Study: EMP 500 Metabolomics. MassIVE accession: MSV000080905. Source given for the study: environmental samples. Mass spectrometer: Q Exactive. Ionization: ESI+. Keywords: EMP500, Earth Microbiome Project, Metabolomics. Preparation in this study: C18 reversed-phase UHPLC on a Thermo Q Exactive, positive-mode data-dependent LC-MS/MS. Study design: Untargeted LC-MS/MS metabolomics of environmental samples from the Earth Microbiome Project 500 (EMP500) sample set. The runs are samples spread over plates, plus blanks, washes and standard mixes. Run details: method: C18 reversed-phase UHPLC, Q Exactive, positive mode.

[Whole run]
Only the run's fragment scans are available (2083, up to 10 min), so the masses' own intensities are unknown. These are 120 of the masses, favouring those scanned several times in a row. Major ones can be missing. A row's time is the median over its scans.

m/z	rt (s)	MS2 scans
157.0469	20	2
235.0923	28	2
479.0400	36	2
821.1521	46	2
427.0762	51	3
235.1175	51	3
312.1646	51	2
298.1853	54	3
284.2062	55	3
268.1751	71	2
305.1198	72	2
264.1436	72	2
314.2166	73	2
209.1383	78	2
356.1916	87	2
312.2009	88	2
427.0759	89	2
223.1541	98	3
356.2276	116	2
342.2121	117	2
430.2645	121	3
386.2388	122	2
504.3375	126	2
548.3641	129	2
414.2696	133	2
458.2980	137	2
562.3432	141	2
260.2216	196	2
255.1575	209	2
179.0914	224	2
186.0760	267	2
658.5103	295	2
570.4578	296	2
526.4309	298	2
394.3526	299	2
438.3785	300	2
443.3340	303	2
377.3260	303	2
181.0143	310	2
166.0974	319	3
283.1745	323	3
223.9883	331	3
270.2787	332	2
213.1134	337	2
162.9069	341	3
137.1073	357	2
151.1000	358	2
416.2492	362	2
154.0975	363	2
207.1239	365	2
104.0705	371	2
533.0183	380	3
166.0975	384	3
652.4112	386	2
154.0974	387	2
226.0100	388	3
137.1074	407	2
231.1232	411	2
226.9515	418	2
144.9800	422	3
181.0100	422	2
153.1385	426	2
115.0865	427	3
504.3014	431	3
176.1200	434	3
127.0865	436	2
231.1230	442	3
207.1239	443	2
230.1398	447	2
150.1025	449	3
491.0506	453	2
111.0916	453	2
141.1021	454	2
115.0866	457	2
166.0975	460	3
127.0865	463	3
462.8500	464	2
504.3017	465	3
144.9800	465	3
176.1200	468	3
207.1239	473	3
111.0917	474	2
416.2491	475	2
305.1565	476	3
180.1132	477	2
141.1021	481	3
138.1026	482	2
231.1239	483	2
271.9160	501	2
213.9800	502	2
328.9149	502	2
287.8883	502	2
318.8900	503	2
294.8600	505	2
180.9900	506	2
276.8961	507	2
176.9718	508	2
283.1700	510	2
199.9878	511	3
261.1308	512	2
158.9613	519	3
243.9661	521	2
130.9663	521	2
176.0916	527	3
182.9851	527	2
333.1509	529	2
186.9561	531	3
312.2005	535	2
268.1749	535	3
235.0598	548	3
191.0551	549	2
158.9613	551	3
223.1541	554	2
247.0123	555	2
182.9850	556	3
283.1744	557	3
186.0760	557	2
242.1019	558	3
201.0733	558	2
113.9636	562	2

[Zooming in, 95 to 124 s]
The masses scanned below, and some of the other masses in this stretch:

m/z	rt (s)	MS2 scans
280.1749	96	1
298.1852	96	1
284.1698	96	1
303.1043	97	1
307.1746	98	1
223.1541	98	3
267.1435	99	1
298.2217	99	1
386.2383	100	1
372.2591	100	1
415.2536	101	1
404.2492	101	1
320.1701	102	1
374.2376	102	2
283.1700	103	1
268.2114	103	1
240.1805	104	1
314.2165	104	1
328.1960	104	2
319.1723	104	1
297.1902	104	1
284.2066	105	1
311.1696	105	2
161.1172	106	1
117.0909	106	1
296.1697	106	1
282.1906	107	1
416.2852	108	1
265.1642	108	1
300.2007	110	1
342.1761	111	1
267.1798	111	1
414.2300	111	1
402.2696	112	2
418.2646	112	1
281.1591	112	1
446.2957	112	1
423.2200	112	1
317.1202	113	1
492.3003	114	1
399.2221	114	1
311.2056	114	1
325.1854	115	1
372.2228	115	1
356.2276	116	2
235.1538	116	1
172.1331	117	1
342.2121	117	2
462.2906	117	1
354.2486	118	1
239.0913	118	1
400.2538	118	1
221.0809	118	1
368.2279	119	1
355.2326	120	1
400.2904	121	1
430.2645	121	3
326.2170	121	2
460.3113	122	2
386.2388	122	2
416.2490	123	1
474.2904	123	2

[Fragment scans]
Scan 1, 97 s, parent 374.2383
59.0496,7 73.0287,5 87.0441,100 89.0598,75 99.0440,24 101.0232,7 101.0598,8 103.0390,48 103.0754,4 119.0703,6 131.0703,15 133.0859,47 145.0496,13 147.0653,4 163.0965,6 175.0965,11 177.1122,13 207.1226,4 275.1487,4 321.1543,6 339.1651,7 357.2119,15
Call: Likely formula C15H32O9 ([M+NH4]+, ion C15H36NO9+). Likely class: Glycerolipids.
Peak assignments:
- 357.2119 C15H33O9+
- 275.1487 C13H23O6+
- 177.1122 C8H17O4+
- 175.0965 C8H15O4+
- 163.0965 C7H15O4+
- 145.0496 C6H9O4+
- 131.0703 C6H11O3+
- 119.0703 C5H11O3+
- 103.0390 C4H7O3+
- 101.0598 C5H9O2+
- 101.0232 C4H5O3+
- 99.0440 C5H7O2+
- 89.0598 C4H9O2+
- 87.0441 C4H7O2+
- 73.0287 C3H5O2+
- 59.0496 C3H7O+

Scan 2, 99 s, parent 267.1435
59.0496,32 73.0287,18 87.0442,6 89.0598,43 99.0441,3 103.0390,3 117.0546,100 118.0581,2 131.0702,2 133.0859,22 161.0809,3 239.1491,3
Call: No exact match. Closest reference: 2,5,8,11,14-Pentaoxahexadecan-16-ol, COCCOCCOCCOCCOCCO ([M+H]+ 253.1646), shifted by +13.9793 (+O -H2). So [M+H]+ of C11H22O7. Most simply CH2 oxidized to a carbonyl, position undetermined. The formula is firmer than the structure.
Peak assignments:
- 161.0809 C7H13O4+
- 117.0546 C5H9O3+
- 103.0390 C4H7O3+
- 89.0598 C4H9O2+
- 87.0442 C4H7O2+
- 73.0287 C3H5O2+
- 59.0496 C3H7O+

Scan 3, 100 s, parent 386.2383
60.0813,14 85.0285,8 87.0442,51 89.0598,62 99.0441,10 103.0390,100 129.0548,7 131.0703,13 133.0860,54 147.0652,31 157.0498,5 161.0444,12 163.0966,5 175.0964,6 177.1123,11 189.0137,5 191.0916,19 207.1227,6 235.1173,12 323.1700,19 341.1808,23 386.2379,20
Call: Likely formula C16H32O9 ([M+NH4]+, ion C16H36NO9+).
Peak assignments:
- 386.2379 C16H36NO9+ (precursor)
- 341.1808 C14H29O9+
- 323.1700 C14H27O8+
- 207.1227 C9H19O5+
- 191.0916 C8H15O5+
- 177.1123 C8H17O4+
- 175.0964 C8H15O4+
- 163.0966 C7H15O4+
- 161.0444 C6H9O5+
- 157.0498 C7H9O4+
- 147.0652 C6H11O4+
- 131.0703 C6H11O3+
- 129.0548 C6H9O3+
- 103.0390 C4H7O3+
- 99.0441 C5H7O2+
- 89.0598 C4H9O2+
- 87.0442 C4H7O2+
- 85.0285 C4H5O2+
Chance of each structure for C16H32O9 [M+NH4]+:
- CCOC(=O)COCCOCCOCCOCCOCCOCCO, p=0.14
- not listed, p=0.86

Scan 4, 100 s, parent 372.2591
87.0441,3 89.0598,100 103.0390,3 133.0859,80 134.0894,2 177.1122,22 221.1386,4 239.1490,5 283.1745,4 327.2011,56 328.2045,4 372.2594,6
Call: Likely formula C16H34O8 ([M+NH4]+, ion C16H38NO8+). Likely class: Organooxygen compounds.
Peak assignments:
- 372.2594 C16H38NO8+ (precursor)
- 327.2011 C14H31O8+
- 283.1745 C12H27O7+
- 239.1490 C10H23O6+
- 177.1122 C8H17O4+
- 89.0598 C4H9O2+
Chance of each structure for C16H34O8 [M+NH4]+:
- CCOCCOCCOCCOCCOCCOCCOCCO, p=0.20
- not listed, p=0.80

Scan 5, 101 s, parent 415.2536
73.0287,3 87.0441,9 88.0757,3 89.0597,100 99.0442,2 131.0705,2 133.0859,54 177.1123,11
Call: Level 3: C18H38O10 | [M+H]+ | Nonaethylene glycol or isomer | C(COCCO)OCCOCCOCCOCCOCCOCCOCCO. Compound class: Organic oxygen compounds / Organooxygen compounds.
Peak assignments:
- 177.1123 C8H17O4+
- 131.0705 C6H11O3+
- 89.0597 C4H9O2+
- 87.0441 C4H7O2+

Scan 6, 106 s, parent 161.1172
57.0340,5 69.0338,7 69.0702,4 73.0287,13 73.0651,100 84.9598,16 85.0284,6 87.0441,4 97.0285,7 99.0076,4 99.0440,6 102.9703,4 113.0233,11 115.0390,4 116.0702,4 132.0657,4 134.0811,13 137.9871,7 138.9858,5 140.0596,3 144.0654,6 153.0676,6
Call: Likely formula C8H16O3 ([M+H]+, ion C8H17O3+).
Peak assignments:
- 99.0440 C5H7O2+
- 85.0284 C4H5O2+
- 73.0651 C4H9O+
- 73.0287 C3H5O2+
- 69.0338 C4H5O+
- 57.0340 C3H5O+

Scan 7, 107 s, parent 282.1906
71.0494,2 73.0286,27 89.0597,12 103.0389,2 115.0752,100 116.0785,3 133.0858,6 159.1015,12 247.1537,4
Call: Likely formula C12H24O6 ([M+NH4]+, ion C12H28NO6+).
Peak assignments:
- 247.1537 C12H23O5+
- 115.0752 C6H11O2+
- 89.0597 C4H9O2+
- 73.0286 C3H5O2+
Chance of each structure for C12H24O6 [M+NH4]+:
- 2-[2-[2-(2-hydroxyethoxy)ethoxy]ethoxy]ethyl butanoate, CCCC(=O)OCCOCCOCCOCCO, p=0.26
- CC(=O)CCOCCOCCOCCOCCO, p=0.13
- CC(C)C(=O)OCCOCCOCCOCCO, p=0.13
- not listed, p=0.48

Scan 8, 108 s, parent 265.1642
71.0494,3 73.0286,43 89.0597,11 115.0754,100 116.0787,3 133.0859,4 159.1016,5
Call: Comes out with scan 7, and the two masses fit one molecule, C12H24O6, as [M+NH4]+ there and [M+H]+ here. The ion is then C12H25O6+.
Peak assignments:
- 159.1016 C8H15O3+
- 115.0754 C6H11O2+
- 89.0597 C4H9O2+
- 73.0286 C3H5O2+

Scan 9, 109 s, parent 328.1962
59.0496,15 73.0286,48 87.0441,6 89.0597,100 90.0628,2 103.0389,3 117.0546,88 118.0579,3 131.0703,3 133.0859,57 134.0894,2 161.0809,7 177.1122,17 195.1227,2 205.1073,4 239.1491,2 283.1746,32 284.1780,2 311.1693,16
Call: Likely formula C13H26O8 ([M+NH4]+, ion C13H30NO8+).
Peak assignments:
- 311.1693 C13H27O8+
- 283.1746 C12H27O7+
- 177.1122 C8H17O4+
- 161.0809 C7H13O4+
- 117.0546 C5H9O3+
- 89.0597 C4H9O2+
- 87.0441 C4H7O2+
- 73.0286 C3H5O2+
- 59.0496 C3H7O+
Chance of each structure for C13H26O8 [M+NH4]+:
- O=COCCOCCOCCOCCOCCOCCO, p=0.45
- COC(=O)COCCOCCOCCOCCOCCO, p=0.11
- not listed, p=0.44

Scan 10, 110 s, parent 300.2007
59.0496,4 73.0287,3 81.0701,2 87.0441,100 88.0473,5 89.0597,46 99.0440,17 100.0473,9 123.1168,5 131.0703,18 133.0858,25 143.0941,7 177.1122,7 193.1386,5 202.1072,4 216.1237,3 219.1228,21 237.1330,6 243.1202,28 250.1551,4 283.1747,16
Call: Likely Hexaethylene glycol, OCCOCCOCCOCCOCCOCCO (C12H26O7, [M+NH4]+). Likely class: Organooxygen compounds.
Peak assignments:
- 283.1747 C12H27O7+
- 237.1330 C10H21O6+ (*OCCOCCOCCOCCOCCO)
- 219.1228 C10H19O5+
- 131.0703 C6H11O3+
- 123.1168 C9H15+
- 99.0440 C5H7O2+
- 89.0597 C4H9O2+ (*CCOCCO)
- 87.0441 C4H7O2+
Chance of each structure for C12H26O7 [M+NH4]+:
- Hexaethylene glycol, OCCOCCOCCOCCOCCOCCO, p=0.78
- not listed, p=0.22

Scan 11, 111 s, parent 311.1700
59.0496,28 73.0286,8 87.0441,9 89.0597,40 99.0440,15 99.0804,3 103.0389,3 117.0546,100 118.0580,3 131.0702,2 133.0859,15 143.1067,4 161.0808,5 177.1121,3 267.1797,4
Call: The ion is C13H27O8+.
Peak assignments:
- 267.1797 C12H27O6+
- 161.0808 C7H13O4+
- 117.0546 C5H9O3+
- 99.0440 C5H7O2+
- 89.0597 C4H9O2+
- 87.0441 C4H7O2+
- 73.0286 C3H5O2+
- 59.0496 C3H7O+

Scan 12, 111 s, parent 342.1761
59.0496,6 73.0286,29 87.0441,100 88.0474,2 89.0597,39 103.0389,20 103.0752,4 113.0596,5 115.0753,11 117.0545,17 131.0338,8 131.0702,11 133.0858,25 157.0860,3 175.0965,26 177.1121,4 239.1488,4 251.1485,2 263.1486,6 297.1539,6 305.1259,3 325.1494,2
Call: Ion formula probably C13H28NO9+.
Peak assignments:
- 297.1539 C12H25O8+
- 263.1486 C12H23O6+
- 177.1121 C8H17O4+
- 175.0965 C8H15O4+
- 131.0702 C6H11O3+
- 131.0338 C5H7O4+
- 117.0545 C5H9O3+
- 115.0753 C6H11O2+
- 113.0596 C6H9O2+
- 103.0389 C4H7O3+
- 89.0597 C4H9O2+
- 87.0441 C4H7O2+
- 73.0286 C3H5O2+
- 59.0496 C3H7O+

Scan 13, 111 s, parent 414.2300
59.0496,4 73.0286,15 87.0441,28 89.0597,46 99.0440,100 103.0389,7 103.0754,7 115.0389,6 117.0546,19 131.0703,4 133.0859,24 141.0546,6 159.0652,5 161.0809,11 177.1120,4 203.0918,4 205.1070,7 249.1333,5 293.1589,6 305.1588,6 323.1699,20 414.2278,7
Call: Low-mass fragments fit 161.0809 C7H13O4+, 141.0546 C7H9O3+, 117.0546 C5H9O3+, 115.0389 C5H7O3+, 103.0754 C5H11O2+, 103.0389 C4H7O3+, 99.0440 C5H7O2+, 89.0597 C4H9O2+, 87.0441 C4H7O2+, 73.0286 C3H5O2+. Possible markers: 89.0597 (polyethylene glycol unit). Tentative formulas, best first: C21H36NO5S+ 0.45. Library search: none.

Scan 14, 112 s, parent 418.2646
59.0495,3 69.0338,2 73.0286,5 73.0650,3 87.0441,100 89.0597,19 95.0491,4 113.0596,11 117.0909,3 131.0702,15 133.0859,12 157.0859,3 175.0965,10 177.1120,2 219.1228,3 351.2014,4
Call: [M+NH4]+ of C17H36O10; a weak lead is COC(O)COCCOCCOCCOCCOCCOCCOCCO or something close to it.
Peak assignments:
- 351.2014 C16H31O8+
- 175.0965 C8H15O4+
- 131.0702 C6H11O3+
- 113.0596 C6H9O2+
- 89.0597 C4H9O2+
- 87.0441 C4H7O2+
- 73.0286 C3H5O2+
Chance of each structure for C17H36O10 [M+NH4]+:
- COC(O)COCCOCCOCCOCCOCCOCCOCCO, p=0.17
- not listed, p=0.83

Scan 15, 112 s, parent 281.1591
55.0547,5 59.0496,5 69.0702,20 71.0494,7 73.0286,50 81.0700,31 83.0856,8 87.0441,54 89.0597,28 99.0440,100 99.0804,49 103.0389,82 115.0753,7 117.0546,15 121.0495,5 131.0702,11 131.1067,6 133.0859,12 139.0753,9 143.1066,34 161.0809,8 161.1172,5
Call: Likely formula C12H24O7 ([M+H]+, ion C12H25O7+).
Peak assignments:
- 161.1172 C8H17O3+
- 161.0809 C7H13O4+
- 143.1066 C8H15O2+
- 139.0753 C8H11O2+
- 131.1067 C7H15O2+
- 131.0702 C6H11O3+
- 121.0495 C4H9O4+
- 117.0546 C5H9O3+
- 115.0753 C6H11O2+
- 103.0389 C4H7O3+
- 99.0804 C6H11O+
- 99.0440 C5H7O2+
- 89.0597 C4H9O2+
- 87.0441 C4H7O2+
- 83.0856 C6H11+
- 81.0700 C6H9+
- 73.0286 C3H5O2+
- 71.0494 C4H7O+
- 69.0702 C5H9+
- 59.0496 C3H7O+
- 55.0547 C4H7+

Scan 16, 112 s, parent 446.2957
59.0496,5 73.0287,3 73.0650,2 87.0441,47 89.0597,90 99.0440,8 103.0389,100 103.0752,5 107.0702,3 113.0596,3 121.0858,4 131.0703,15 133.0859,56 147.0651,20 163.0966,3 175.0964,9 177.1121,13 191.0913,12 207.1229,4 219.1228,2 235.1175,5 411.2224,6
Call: Likely formula C19H40O10 ([M+NH4]+, ion C19H44NO10+).
Peak assignments:
- 235.1175 C10H19O6+
- 191.0913 C8H15O5+
- 177.1121 C8H17O4+
- 175.0964 C8H15O4+
- 147.0651 C6H11O4+
- 131.0703 C6H11O3+
- 121.0858 C5H13O3+
- 103.0752 C5H11O2+
- 103.0389 C4H7O3+
- 99.0440 C5H7O2+
- 89.0597 C4H9O2+
- 87.0441 C4H7O2+
- 59.0496 C3H7O+
Chance of each structure for C19H40O10 [M+NH4]+:
- nonaethylene glycol monomethyl ether, COCCOCCOCCOCCOCCOCCOCCOCCOCCO, p=0.46
- not listed, p=0.54

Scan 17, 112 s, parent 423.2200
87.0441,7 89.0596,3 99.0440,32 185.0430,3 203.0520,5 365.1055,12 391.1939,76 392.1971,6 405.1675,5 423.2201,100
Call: Comes out with scan 14, and the two masses fit one molecule, C17H36O10, as [M+NH4]+ there and [M+Na]+ here. That would make the ion C17H36NaO10+.
Peak assignments:
- 423.2201 C17H36NaO10+ (precursor)
- 391.1939 C16H32NaO9+
- 203.0520 C6H12NaO6+
- 99.0440 C5H7O2+
- 89.0596 C4H9O2+
- 87.0441 C4H7O2+

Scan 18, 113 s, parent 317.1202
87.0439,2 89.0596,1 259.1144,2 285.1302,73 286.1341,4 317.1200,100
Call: Tentative formulas, best first: C12H22NaO8+ 0.48; C18H21O3S+ 0.41. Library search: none.

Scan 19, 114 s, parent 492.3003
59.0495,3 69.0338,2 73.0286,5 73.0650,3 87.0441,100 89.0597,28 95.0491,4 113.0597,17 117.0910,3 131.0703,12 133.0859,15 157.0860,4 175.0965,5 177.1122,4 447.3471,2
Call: [M+NH4]+ of C20H42O12; a weak lead is OCCOCCOCCOCCOCCOOCCOCCOCCOCCOCCO or something close to it. Likely class: Organooxygen compounds.
Peak assignments:
- 175.0965 C8H15O4+
- 131.0703 C6H11O3+
- 113.0597 C6H9O2+
- 95.0491 C6H7O+
- 89.0597 C4H9O2+
- 87.0441 C4H7O2+
- 73.0286 C3H5O2+
Chance of each structure for C20H42O12 [M+NH4]+:
- OCCOCCOCCOCCOCCOOCCOCCOCCOCCOCCO, p=0.20
- not listed, p=0.80

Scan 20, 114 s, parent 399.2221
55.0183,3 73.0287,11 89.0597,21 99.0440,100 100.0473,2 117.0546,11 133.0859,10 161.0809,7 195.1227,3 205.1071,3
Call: Likely formula C17H34O10 ([M+H]+, ion C17H35O10+).
Peak assignments:
- 161.0809 C7H13O4+
- 117.0546 C5H9O3+
- 99.0440 C5H7O2+
- 89.0597 C4H9O2+
- 73.0287 C3H5O2+
Chance of each structure for C17H34O10 [M+H]+:
- O=C(O)CCOCCOCCOCCOCCOCCOCCOCCO, p=0.12
- O=C(CCOCCOCCOCCOCCO)OCCOCCOCCO (in silico), p=0.06
- not listed, p=0.82

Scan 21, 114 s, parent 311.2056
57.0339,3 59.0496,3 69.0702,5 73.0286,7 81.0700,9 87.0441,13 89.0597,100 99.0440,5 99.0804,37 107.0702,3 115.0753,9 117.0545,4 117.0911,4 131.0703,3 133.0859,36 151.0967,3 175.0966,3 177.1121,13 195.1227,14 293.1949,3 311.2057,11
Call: Likely formula C14H30O7 ([M+H]+, ion C14H31O7+).
Peak assignments:
- 311.2057 C14H31O7+ (precursor)
- 195.1227 C8H19O5+
- 177.1121 C8H17O4+
- 117.0911 C6H13O2+
- 115.0753 C6H11O2+
- 99.0804 C6H11O+
- 99.0440 C5H7O2+
- 89.0597 C4H9O2+
- 87.0441 C4H7O2+
- 81.0700 C6H9+
- 73.0286 C3H5O2+
- 69.0702 C5H9+
Chance of each structure for C14H30O7 [M+H]+:
- CCC(CO)(CO)COCCOCCOCCOCCO, p=0.49
- not listed, p=0.51

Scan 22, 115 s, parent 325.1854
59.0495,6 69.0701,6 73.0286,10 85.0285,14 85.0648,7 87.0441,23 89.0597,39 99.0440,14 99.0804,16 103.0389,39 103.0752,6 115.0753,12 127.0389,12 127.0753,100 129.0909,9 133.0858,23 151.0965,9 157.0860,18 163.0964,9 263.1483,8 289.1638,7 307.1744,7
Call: Likely formula C14H28O8 ([M+H]+, ion C14H29O8+).
Peak assignments:
- 307.1744 C14H27O7+
- 289.1638 C14H25O6+
- 263.1483 C12H23O6+
- 163.0964 C7H15O4+
- 157.0860 C8H13O3+
- 151.0965 C6H15O4+
- 129.0909 C7H13O2+
- 127.0753 C7H11O2+
- 127.0389 C6H7O3+
- 115.0753 C6H11O2+
- 103.0752 C5H11O2+
- 103.0389 C4H7O3+
- 99.0804 C6H11O+
- 99.0440 C5H7O2+
- 89.0597 C4H9O2+
- 87.0441 C4H7O2+
- 85.0648 C5H9O+
- 85.0285 C4H5O2+
- 73.0286 C3H5O2+
- 69.0701 C5H9+
- 59.0495 C3H7O+
Chance of each structure for C14H28O8 [M+H]+:
- formylmethyl hexaethylene glycol, O=CCOCCOCCOCCOCCOCCOCCO, p=0.10
- not listed, p=0.90

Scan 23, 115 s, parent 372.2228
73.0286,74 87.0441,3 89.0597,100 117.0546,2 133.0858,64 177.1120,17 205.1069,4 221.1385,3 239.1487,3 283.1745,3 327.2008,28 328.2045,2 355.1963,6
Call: Likely formula C15H30O9 ([M+NH4]+, ion C15H34NO9+). Likely class: Carboxylic acids and derivatives.
Peak assignments:
- 355.1963 C15H31O9+
- 327.2008 C14H31O8+
- 177.1120 C8H17O4+
- 89.0597 C4H9O2+
- 73.0286 C3H5O2+
Chance of each structure for C15H30O9 [M+NH4]+:
- O=COCCOCCOCCOCCOCCOCCOCCO (in silico), p=0.22
- O=C(O)CCOCCOCCOCCOCCOCCOCCO, p=0.05
- not listed, p=0.73

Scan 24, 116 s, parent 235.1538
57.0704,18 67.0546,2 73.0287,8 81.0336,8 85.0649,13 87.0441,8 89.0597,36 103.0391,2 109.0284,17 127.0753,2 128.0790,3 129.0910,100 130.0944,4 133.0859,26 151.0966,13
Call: Likely formula C11H22O5 ([M+H]+, ion C11H23O5+). Likely class: Organooxygen compounds.
Peak assignments:
- 151.0966 C6H15O4+
- 129.0910 C7H13O2+
- 109.0284 C6H5O2+
- 89.0597 C4H9O2+
- 87.0441 C4H7O2+
- 85.0649 C5H9O+
- 81.0336 C5H5O+
- 73.0287 C3H5O2+
- 57.0704 C4H9+
Chance of each structure for C11H22O5 [M+H]+:
- CC(C)CC(=O)OCCOCCOCCO (in silico), p=0.05
- 2-[2-(2-hydroxyethoxy)ethoxy]ethyl 2-methylbutanoate, CCC(C)C(=O)OCCOCCOCCO, p=0.05
- 2-[2-(2-hydroxyethoxy)ethoxy]ethyl pentanoate, CCCCC(=O)OCCOCCOCCO, p=0.03
- not listed, p=0.87

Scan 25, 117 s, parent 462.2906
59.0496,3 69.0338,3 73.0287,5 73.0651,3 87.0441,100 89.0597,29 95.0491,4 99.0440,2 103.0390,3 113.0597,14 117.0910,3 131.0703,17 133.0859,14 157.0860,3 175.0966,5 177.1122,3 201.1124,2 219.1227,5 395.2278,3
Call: Likely formula C19H40O11 ([M+NH4]+, ion C19H44NO11+). Likely class: Organooxygen compounds.
Peak assignments:
- 219.1227 C10H19O5+
- 175.0966 C8H15O4+
- 131.0703 C6H11O3+
- 113.0597 C6H9O2+
- 95.0491 C6H7O+
- 89.0597 C4H9O2+
- 87.0441 C4H7O2+
- 73.0287 C3H5O2+
Chance of each structure for C19H40O11 [M+NH4]+:
- COC(O)COCCOCCOCCOCCOCCOCCOCCOCCO, p=0.18
- OCCOCCOCCOCCOCCOCCOCCOCCOCCOCO, p=0.05
- not listed, p=0.77

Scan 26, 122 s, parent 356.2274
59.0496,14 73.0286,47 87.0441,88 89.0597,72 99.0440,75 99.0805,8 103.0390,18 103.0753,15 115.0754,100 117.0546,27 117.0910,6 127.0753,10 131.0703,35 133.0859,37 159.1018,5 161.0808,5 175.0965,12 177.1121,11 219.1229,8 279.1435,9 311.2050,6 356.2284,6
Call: Likely formula C15H30O8 ([M+NH4]+, ion C15H34NO8+).
Peak assignments:
- 356.2284 C15H34NO8+ (precursor)
- 311.2050 C14H31O7+
- 279.1435 C12H23O7+
- 177.1121 C8H17O4+
- 175.0965 C8H15O4+
- 161.0808 C7H13O4+
- 159.1018 C8H15O3+
- 131.0703 C6H11O3+
- 127.0753 C7H11O2+
- 117.0910 C6H13O2+
- 117.0546 C5H9O3+
- 115.0754 C6H11O2+
- 103.0753 C5H11O2+
- 103.0390 C4H7O3+
- 99.0805 C6H11O+
- 99.0440 C5H7O2+
- 89.0597 C4H9O2+
- 87.0441 C4H7O2+
- 73.0286 C3H5O2+
- 59.0496 C3H7O+

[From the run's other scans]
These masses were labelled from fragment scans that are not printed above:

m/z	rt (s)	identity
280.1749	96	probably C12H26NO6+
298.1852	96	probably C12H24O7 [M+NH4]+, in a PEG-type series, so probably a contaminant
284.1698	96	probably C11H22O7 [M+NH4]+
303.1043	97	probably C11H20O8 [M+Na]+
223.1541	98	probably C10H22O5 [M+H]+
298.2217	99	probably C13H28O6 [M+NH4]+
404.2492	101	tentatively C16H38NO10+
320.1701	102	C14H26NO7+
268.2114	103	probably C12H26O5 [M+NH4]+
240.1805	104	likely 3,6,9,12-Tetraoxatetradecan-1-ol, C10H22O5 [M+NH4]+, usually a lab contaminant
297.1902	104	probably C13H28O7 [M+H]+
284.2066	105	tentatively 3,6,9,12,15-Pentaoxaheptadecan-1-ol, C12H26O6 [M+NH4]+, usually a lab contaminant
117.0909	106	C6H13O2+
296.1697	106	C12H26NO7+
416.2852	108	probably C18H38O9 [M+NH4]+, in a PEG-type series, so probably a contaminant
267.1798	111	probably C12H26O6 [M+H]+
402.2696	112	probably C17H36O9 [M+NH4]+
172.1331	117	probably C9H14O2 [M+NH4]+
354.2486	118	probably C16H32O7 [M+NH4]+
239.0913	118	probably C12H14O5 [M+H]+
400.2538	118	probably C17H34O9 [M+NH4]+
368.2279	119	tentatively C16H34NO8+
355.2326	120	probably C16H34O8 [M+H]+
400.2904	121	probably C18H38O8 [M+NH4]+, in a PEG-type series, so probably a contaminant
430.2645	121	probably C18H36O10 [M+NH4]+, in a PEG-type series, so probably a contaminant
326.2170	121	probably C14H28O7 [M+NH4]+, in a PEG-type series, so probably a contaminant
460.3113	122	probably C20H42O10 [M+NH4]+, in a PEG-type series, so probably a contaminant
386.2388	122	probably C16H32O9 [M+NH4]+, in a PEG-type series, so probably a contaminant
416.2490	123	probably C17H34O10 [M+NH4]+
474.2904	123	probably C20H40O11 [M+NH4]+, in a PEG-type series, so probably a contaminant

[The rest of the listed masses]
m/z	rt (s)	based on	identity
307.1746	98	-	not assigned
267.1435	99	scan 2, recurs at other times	probably C11H22O7 [M+H]+ (perhaps background, or a peak's tail)
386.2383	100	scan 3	probably C16H32O9 [M+NH4]+, in a PEG-type series, so probably a contaminant
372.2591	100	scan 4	probably C16H34O8 [M+NH4]+, in a PEG-type series, so probably a contaminant
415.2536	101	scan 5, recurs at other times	tentatively Nonaethylene glycol or an isomer, C18H38O10 [M+H]+, usually a lab contaminant (perhaps background, or a peak's tail)
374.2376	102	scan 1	probably C15H32O9 [M+NH4]+
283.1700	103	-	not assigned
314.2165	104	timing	probably [M+NH4]+ of the molecule that gives 297.1902 (C13H28O7)
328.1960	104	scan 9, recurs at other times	probably C13H26O8 [M+NH4]+ (perhaps background, or a peak's tail)
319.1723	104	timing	probably [M+Na]+ of the molecule that gives 297.1902 (C13H28O7)
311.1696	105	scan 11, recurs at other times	C13H27O8+ (perhaps background, or a peak's tail)
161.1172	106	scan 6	probably C8H16O3 [M+H]+
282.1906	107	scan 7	probably C12H24O6 [M+NH4]+, in a PEG-type series, so probably a contaminant
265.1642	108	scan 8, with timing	probably [M+H]+ of the molecule that gives 282.1906 (C12H24O6), in a PEG-type series, so probably a contaminant
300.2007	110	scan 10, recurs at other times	likely Hexaethylene glycol, C12H26O7 [M+NH4]+, usually a lab contaminant (perhaps background, or a peak's tail)
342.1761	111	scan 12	tentatively C13H28NO9+
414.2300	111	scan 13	not assigned
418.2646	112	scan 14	tentatively COC(O)COCCOCCOCCOCCOCCOCCOCCO or an isomer, C17H36O10 [M+NH4]+, usually a lab contaminant
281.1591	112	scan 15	probably C12H24O7 [M+H]+
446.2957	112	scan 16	probably C19H40O10 [M+NH4]+
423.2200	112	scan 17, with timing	probably [M+Na]+ of the molecule that gives 418.2646 (tentatively COC(O)COCCOCCOCCOCCOCCOCCOCCO or an isomer), usually a lab contaminant
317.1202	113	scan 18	not assigned
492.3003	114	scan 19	tentatively OCCOCCOCCOCCOCCOOCCOCCOCCOCCOCCO or an isomer, C20H42O12 [M+NH4]+, usually a lab contaminant
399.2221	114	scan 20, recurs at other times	probably C17H34O10 [M+H]+ (perhaps background, or a peak's tail)
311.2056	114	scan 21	probably C14H30O7 [M+H]+
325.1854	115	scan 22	probably C14H28O8 [M+H]+
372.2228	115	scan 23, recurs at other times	probably C15H30O9 [M+NH4]+ (perhaps background, or a peak's tail)
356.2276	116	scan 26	probably C15H30O8 [M+NH4]+
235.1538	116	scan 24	probably C11H22O5 [M+H]+
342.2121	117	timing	probably [M+NH4]+ of the molecule that gives 325.1854 (C14H28O8)
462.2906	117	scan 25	probably C19H40O11 [M+NH4]+
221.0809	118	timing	probably [M+H-H2O]+ of the molecule that gives 239.0913 (C12H14O5)

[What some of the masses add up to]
- At 104 s, 3 masses probably come from one molecule, C13H28O7: 297.1902 [M+H]+, 319.1723 [M+Na]+ and 314.2165 [M+NH4]+.
- At 107 s, 2 masses probably come from one molecule, C12H24O6, in a PEG-type series, so probably a contaminant: 282.1906 [M+NH4]+ and 265.1642 [M+H]+.
- At 112 s, 2 masses probably come from one molecule, tentatively COC(O)COCCOCCOCCOCCOCCOCCOCCO or an isomer (C17H36O10), usually a lab contaminant: 418.2646 [M+NH4]+ and 423.2200 [M+Na]+.
- At 115 s, 2 masses probably come from one molecule, C14H28O8: 325.1854 [M+H]+ and 342.2121 [M+NH4]+.
- At 118 s, 2 masses probably come from one molecule, C12H14O5: 239.0913 [M+H]+ and 221.0809 [M+H-H2O]+.